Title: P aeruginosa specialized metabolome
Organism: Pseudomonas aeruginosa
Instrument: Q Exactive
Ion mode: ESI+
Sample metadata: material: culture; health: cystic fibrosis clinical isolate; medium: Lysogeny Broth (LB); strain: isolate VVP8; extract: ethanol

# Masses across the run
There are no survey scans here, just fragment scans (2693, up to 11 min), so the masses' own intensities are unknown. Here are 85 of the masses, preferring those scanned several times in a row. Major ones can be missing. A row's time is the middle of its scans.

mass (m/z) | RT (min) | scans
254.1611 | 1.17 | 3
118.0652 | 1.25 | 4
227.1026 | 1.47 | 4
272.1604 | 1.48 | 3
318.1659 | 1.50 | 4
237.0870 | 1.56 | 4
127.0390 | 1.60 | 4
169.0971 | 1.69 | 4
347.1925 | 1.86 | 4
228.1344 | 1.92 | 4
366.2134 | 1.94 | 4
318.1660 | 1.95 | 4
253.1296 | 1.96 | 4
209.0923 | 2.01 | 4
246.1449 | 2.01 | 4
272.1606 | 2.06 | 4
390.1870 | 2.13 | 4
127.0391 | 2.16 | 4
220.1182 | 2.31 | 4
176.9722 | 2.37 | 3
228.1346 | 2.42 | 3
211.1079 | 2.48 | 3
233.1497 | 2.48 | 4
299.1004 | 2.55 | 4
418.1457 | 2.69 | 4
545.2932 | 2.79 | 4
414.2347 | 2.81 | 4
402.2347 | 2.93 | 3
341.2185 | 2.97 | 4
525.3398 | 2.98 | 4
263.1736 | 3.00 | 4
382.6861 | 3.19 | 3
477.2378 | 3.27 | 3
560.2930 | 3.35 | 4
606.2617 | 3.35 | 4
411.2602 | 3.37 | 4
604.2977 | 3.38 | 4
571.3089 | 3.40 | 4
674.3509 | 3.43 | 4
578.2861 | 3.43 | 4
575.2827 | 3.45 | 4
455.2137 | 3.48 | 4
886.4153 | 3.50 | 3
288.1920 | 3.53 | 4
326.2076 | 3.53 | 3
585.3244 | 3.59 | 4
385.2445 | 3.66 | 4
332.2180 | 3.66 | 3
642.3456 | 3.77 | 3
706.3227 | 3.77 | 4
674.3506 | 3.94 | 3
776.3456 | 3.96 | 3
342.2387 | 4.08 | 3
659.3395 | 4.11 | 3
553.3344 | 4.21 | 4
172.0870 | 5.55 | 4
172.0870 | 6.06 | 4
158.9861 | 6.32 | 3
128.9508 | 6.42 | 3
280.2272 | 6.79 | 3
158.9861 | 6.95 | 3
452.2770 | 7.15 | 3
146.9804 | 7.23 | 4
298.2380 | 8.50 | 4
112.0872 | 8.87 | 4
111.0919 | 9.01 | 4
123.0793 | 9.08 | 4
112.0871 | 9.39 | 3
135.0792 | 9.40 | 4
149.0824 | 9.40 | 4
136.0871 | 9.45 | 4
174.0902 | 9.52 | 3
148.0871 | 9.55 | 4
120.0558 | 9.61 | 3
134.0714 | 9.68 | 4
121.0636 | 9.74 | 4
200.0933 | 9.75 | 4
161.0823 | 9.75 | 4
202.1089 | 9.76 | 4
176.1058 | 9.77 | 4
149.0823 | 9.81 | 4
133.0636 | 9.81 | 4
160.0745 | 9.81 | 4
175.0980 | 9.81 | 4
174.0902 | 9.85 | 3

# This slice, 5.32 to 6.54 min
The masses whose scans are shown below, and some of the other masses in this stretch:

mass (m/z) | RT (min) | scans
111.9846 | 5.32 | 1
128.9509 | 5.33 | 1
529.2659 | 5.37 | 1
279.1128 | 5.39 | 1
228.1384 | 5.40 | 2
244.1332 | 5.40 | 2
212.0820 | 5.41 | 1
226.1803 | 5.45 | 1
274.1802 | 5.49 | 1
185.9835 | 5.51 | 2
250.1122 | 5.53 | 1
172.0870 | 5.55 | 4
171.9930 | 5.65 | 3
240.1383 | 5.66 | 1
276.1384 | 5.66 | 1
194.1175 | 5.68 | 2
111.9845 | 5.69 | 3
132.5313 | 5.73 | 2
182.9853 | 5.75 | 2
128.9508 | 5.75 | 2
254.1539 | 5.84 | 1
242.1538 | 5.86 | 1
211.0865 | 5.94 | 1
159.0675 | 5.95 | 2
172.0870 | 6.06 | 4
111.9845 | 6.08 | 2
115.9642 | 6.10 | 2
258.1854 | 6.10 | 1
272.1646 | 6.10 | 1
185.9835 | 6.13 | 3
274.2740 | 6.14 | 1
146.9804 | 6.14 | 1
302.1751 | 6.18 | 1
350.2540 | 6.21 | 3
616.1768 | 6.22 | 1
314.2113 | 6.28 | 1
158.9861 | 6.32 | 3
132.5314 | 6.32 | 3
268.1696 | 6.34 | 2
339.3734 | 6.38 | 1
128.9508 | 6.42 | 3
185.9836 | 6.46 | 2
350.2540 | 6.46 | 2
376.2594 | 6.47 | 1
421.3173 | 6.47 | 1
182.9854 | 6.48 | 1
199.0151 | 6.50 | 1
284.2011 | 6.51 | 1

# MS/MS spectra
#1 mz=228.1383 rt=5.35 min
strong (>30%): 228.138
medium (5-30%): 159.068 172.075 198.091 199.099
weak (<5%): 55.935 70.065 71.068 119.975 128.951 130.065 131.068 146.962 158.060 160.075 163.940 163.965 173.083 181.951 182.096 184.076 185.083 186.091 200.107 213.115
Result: Composition C15H18NO+; not identified further. Likely class: Quinolines and derivatives.
Peak formulas, by exact mass: 228.138 precursor; 200.107 C13H14NO+ loss of C2H4; 199.099 C13H13NO+•; 198.091 C13H12NO+ loss of C2H6; 186.091 C12H12NO+ loss of C3H6; 185.083 C12H11NO+•; 184.076 C12H10NO+ loss of C3H8; 172.075 C11H10NO+ loss of C4H8; 160.075 C10H10NO+ loss of C5H8; 159.068 C10H9NO+•; 130.065 C9H8N+ loss of C6H10O; 70.065 C4H8N+

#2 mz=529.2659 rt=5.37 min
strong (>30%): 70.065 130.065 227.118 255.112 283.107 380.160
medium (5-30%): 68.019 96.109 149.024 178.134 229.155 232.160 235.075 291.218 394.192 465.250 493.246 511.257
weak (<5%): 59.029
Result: Composition C27H37N4O7+; not identified further. This ion alone may not settle the call.
Peak formulas, by exact mass: 465.250 C26H33N4O4+ loss of CH2O2 + H2O; 394.192 C26H24N3O+; 380.160 C21H22N3O4+; 291.218 C16H27N4O+; 283.107 C16H15N2O3+; 255.112 C15H15N2O2+; 235.075 C16H11O2+; 229.155 C11H21N2O3+; 227.118 C14H15N2O+; 178.134 C10H16N3+; 149.024 C8H5O3+; 130.065 C9H8N+; 70.065 C4H8N+

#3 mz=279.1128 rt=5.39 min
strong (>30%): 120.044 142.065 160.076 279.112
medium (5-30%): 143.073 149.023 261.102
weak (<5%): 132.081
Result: Ion C17H15N2O2+, likely [M+H]+ of C17H14N2O2; structure open.
Peak formulas, by exact mass: 279.112 precursor; 261.102 C17H13N2O+ loss of H2O; 160.076 C10H10NO+; 143.073 C10H9N+•; 142.065 C10H8N+; 132.081 C9H10N+; 120.044 C7H6NO+

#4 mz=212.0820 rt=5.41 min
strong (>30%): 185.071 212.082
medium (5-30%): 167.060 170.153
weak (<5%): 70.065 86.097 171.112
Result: Ion C12H10N3O+, likely [M+H]+ of C12H9N3O; structure open.
Peak formulas, by exact mass: 212.082 precursor; 185.071 C11H9N2O+ loss of HCN; 167.060 C11H7N2+ loss of CH3NO
Structure candidates for C12H9N3O [M+H]+, most likely first: 9H-Pyrido[3,4-b]indole-1-carboxamide, NC(=O)c1nccc2c1[nH]c1ccccc12, p=0.25; 9H-pyrido[3,4-b]indole-3-carboxamide, NC(=O)c1cc2c(cn1)[nH]c1ccccc12, p=0.12; none of these, p=0.63

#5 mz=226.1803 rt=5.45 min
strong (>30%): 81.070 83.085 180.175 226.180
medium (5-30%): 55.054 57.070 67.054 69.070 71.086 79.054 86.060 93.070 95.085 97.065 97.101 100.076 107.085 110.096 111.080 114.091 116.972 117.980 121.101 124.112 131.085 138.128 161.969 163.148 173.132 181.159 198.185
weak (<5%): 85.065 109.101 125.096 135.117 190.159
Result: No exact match. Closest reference: FA 13:1;O2 ([M+H-H2O]+ 227.1642), shifted by -0.9840 (+HN -O). Ion formula C13H24NO2+. Likely change: O replaced by NH (such as acid to amide). The scaffold is a hypothesis.
Peak formulas, by exact mass: 226.180 precursor; 181.159 C12H21O+ loss of CH3NO; 180.175 C12H22N+ loss of CH2O2; 163.148 C12H19+ loss of CH5NO2; 138.128 C9H16N+ loss of C4H8O2; 135.117 C10H15+ loss of C3H9NO2; 125.096 C8H13O+; 124.112 C8H14N+; 121.101 C9H13+; 114.091 C6H12NO+; 111.080 C7H11O+; 110.096 C7H12N+; 109.101 C8H13+; 107.085 C8H11+; 100.076 C5H10NO+; 97.101 C7H13+; 97.065 C6H9O+; 95.085 C7H11+; 93.070 C7H9+; 85.065 C5H9O+; 83.085 C6H11+; 81.070 C6H9+; 79.054 C6H7+; 71.086 C5H11+; 69.070 C5H9+; 67.054 C5H7+; 57.070 C4H9+; 55.054 C4H7+

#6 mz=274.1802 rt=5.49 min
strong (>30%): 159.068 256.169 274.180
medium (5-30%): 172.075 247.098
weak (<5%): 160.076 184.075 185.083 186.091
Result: Ion C17H24NO2+, likely [M+H]+ of C17H23NO2; structure open.
Peak formulas, by exact mass: 274.180 precursor; 256.169 C17H22NO+ loss of H2O; 186.091 C12H12NO+ loss of C5H12O; 172.075 C11H10NO+; 160.076 C10H10NO+; 159.068 C10H9NO+•

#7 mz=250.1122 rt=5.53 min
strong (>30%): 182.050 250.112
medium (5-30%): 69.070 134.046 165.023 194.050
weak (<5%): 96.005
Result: Tentatively N-(3-methylbut-2-enyl)-2-methylsulfanyl-7H-purin-6-amine, CSc1nc(NCC=C(C)C)c2[nH]cnc2n1 (C11H15N5S, [M+H]+).
Peak formulas, by exact mass: 250.112 precursor; 194.050 C7H8N5S+ loss of C4H8; 182.050 C6H8N5S+ loss of C5H8; 165.023 C6H5N4S+ loss of C5H11N; 134.046 C5H4N5+; 69.070 C5H9+
Structure candidates for C11H15N5S [M+H]+, most likely first: N-(3-methylbut-2-enyl)-2-methylsulfanyl-7H-purin-6-amine, CSc1nc(NCC=C(C)C)c2[nH]cnc2n1, p=0.62; none of these, p=0.38

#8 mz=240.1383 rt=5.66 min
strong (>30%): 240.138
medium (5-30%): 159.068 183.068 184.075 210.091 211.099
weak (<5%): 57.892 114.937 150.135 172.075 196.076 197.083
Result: Ion C16H18NO+; neutral C16H17NO, RDBE 9; structure open.
Peak formulas, by exact mass: 240.138 precursor; 211.099 C14H13NO+•; 210.091 C14H12NO+ loss of C2H6; 197.083 C13H11NO+•; 196.076 C13H10NO+ loss of C3H8; 184.075 C12H10NO+ loss of C4H8; 183.068 C12H9NO+•; 172.075 C11H10NO+ loss of C5H8; 159.068 C10H9NO+•

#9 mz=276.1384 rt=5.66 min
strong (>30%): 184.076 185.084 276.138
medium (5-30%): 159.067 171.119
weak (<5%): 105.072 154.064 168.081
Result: Formula only (level 4): C19H17NO, [M+H]+.
Peak formulas, by exact mass: 276.138 precursor; 185.084 C12H11NO+•; 184.076 C12H10NO+ loss of C7H8; 168.081 C12H10N+; 159.067 C10H9NO+•; 154.064 C11H8N+

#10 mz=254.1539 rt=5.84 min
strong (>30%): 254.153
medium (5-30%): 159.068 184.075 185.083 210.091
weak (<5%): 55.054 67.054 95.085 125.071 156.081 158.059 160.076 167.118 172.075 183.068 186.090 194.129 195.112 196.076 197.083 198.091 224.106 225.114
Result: Level 4: C17H19NO | [M+H]+.
Peak formulas, by exact mass: 254.153 precursor; 225.114 C15H15NO+•; 224.106 C15H14NO+ loss of C2H6; 210.091 C14H12NO+ loss of C3H8; 198.091 C13H12NO+ loss of C4H8; 197.083 C13H11NO+•; 196.076 C13H10NO+ loss of C4H10; 185.083 C12H11NO+•; 184.075 C12H10NO+ loss of C5H10; 183.068 C12H9NO+•; 172.075 C11H10NO+ loss of C6H10; 160.076 C10H10NO+ loss of C7H10; 159.068 C10H9NO+•; 158.059 C10H8NO+ loss of C7H12; 156.081 C11H10N+ loss of C6H10O; 95.085 C7H11+; 67.054 C5H7+; 55.054 C4H7+

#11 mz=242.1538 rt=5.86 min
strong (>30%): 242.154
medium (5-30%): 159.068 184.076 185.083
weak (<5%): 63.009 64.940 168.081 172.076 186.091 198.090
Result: Formula only (level 4): ion C16H20NO+; adduct uncertain.
Peak formulas, by exact mass: 242.154 precursor; 186.091 C12H12NO+ loss of C4H8; 185.083 C12H11NO+•; 184.076 C12H10NO+ loss of C4H10; 172.076 C11H10NO+ loss of C5H10; 168.081 C12H10N+ loss of C4H10O; 159.068 C10H9NO+•

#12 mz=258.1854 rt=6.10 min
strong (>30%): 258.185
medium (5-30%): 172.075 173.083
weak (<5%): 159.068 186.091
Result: Ion C17H24NO+, likely [M+H]+ of C17H23NO; structure open. Likely class: Quinolines and derivatives.
Peak formulas, by exact mass: 258.185 precursor; 173.083 C11H11NO+•; 172.075 C11H10NO+ loss of C6H14
Structure candidates for C17H23NO [M+H]+, most likely first: 2-n-octyl-4-hydroxyquinoline, CCCCCCCCc1cc(=O)c2ccccc2[nH]1, p=0.28; Schinifoline, CCCCCCCc1cc(=O)c2ccccc2n1C, p=0.14; 2-(4-methylheptyl)-1H-quinolin-4-one, CCCC(C)CCCc1cc(=O)c2ccccc2[nH]1, p=0.04; none of these, p=0.54

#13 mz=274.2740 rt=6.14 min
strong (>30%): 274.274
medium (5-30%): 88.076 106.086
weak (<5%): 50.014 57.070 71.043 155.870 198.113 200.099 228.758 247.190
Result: [M+H]+ of C16H35NO2; a weak lead is Lauryldiethanolamine, CCCCCCCCCCCCN(CCO)CCO or something close to it.

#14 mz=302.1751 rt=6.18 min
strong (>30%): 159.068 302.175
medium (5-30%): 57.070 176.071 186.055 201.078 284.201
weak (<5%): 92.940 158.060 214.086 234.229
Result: Ion C18H24NO3+, likely [M+H]+ of C18H23NO3; structure open. Likely class: Quinolines and derivatives.
Peak formulas, by exact mass: 302.175 precursor; 214.086 C13H12NO2+ loss of C5H12O; 201.078 C12H11NO2+•; 186.055 C11H8NO2+; 176.071 C10H10NO2+; 159.068 C10H9NO+•; 158.060 C10H8NO+; 57.070 C4H9+

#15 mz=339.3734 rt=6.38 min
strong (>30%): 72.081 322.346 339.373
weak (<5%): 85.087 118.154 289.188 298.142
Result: Composition C22H47N2+; not identified further.
Peak formulas, by exact mass: 339.373 precursor; 322.346 C22H44N+ loss of NH3; 72.081 C4H10N+

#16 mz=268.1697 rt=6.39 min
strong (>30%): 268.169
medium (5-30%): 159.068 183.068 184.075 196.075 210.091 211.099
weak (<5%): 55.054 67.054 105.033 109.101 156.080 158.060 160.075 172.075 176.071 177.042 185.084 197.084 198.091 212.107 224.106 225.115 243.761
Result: Level 4: C18H21NO | [M+H]+.
Peak formulas, by exact mass: 268.169 precursor; 224.106 C15H14NO+ loss of C3H8; 212.107 C14H14NO+ loss of C4H8; 211.099 C14H13NO+•; 210.091 C14H12NO+ loss of C4H10; 198.091 C13H12NO+ loss of C5H10; 197.084 C13H11NO+•; 196.075 C13H10NO+ loss of C5H12; 184.075 C12H10NO+ loss of C6H12; 183.068 C12H9NO+•; 172.075 C11H10NO+ loss of C7H12; 160.075 C10H10NO+; 159.068 C10H9NO+•; 158.060 C10H8NO+; 156.080 C11H10N+; 109.101 C8H13+; 105.033 C7H5O+; 67.054 C5H7+; 55.054 C4H7+

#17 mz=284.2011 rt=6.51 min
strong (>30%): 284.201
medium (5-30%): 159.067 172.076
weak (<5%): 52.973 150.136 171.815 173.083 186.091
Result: Ion C19H26NO+, likely [M+H]+ of C19H25NO; structure open. Likely class: Quinolines and derivatives.
Peak formulas, by exact mass: 284.201 precursor; 186.091 C12H12NO+ loss of C7H14; 173.083 C11H11NO+•; 172.076 C11H10NO+; 159.067 C10H9NO+•
Structure candidates for C19H25NO [M+H]+, most likely first: CCCCCCCCC=Cc1cc(=O)c2ccccc2[nH]1 (in silico), p=0.10; none of these, p=0.90

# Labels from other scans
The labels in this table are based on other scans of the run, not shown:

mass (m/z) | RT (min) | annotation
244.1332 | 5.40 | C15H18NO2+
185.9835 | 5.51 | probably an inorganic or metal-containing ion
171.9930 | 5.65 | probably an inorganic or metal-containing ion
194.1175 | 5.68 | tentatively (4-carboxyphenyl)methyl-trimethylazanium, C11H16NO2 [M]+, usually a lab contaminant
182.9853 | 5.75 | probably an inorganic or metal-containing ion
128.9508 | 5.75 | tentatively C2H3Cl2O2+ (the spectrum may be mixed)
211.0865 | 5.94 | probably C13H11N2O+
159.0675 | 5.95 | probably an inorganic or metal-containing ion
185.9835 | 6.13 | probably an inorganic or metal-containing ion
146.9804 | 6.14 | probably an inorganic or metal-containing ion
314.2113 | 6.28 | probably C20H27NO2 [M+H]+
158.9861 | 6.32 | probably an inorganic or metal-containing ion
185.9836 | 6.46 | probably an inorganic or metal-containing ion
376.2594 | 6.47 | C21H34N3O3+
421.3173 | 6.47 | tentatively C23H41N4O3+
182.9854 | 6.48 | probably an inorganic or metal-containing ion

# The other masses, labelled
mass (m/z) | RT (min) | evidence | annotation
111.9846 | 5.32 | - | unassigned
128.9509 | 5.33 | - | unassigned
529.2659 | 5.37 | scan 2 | probably C27H37N4O7+
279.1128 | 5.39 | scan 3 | probably C17H14N2O2 [M+H]+
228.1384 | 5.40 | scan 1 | C15H18NO+
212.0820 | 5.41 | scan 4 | probably C12H9N3O [M+H]+
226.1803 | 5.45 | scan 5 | C13H24NO2+
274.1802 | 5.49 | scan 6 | probably C17H23NO2 [M+H]+
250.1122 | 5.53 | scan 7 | tentatively N-(3-methylbut-2-enyl)-2-methylsulfanyl-7H-purin-6-amine, C11H15N5S [M+H]+
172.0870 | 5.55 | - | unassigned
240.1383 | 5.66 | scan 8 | C16H18NO+
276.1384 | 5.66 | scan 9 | probably C19H17NO [M+H]+
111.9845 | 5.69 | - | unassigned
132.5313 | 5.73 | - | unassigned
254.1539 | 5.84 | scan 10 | probably C17H19NO [M+H]+
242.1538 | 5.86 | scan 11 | C16H20NO+
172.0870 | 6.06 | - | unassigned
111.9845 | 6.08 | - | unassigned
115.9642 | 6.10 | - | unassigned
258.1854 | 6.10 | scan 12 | probably C17H23NO [M+H]+
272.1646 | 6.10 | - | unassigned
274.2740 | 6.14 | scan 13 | tentatively Lauryldiethanolamine or an isomer, C16H35NO2 [M+H]+, usually a lab contaminant
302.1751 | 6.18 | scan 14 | probably C18H23NO3 [M+H]+
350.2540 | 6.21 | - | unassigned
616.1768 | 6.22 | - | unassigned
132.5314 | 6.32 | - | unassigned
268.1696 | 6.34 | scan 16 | probably C18H21NO [M+H]+
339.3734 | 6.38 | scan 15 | C22H47N2+
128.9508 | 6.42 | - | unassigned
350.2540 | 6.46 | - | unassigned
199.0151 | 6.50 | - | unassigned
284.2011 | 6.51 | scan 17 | probably C19H25NO [M+H]+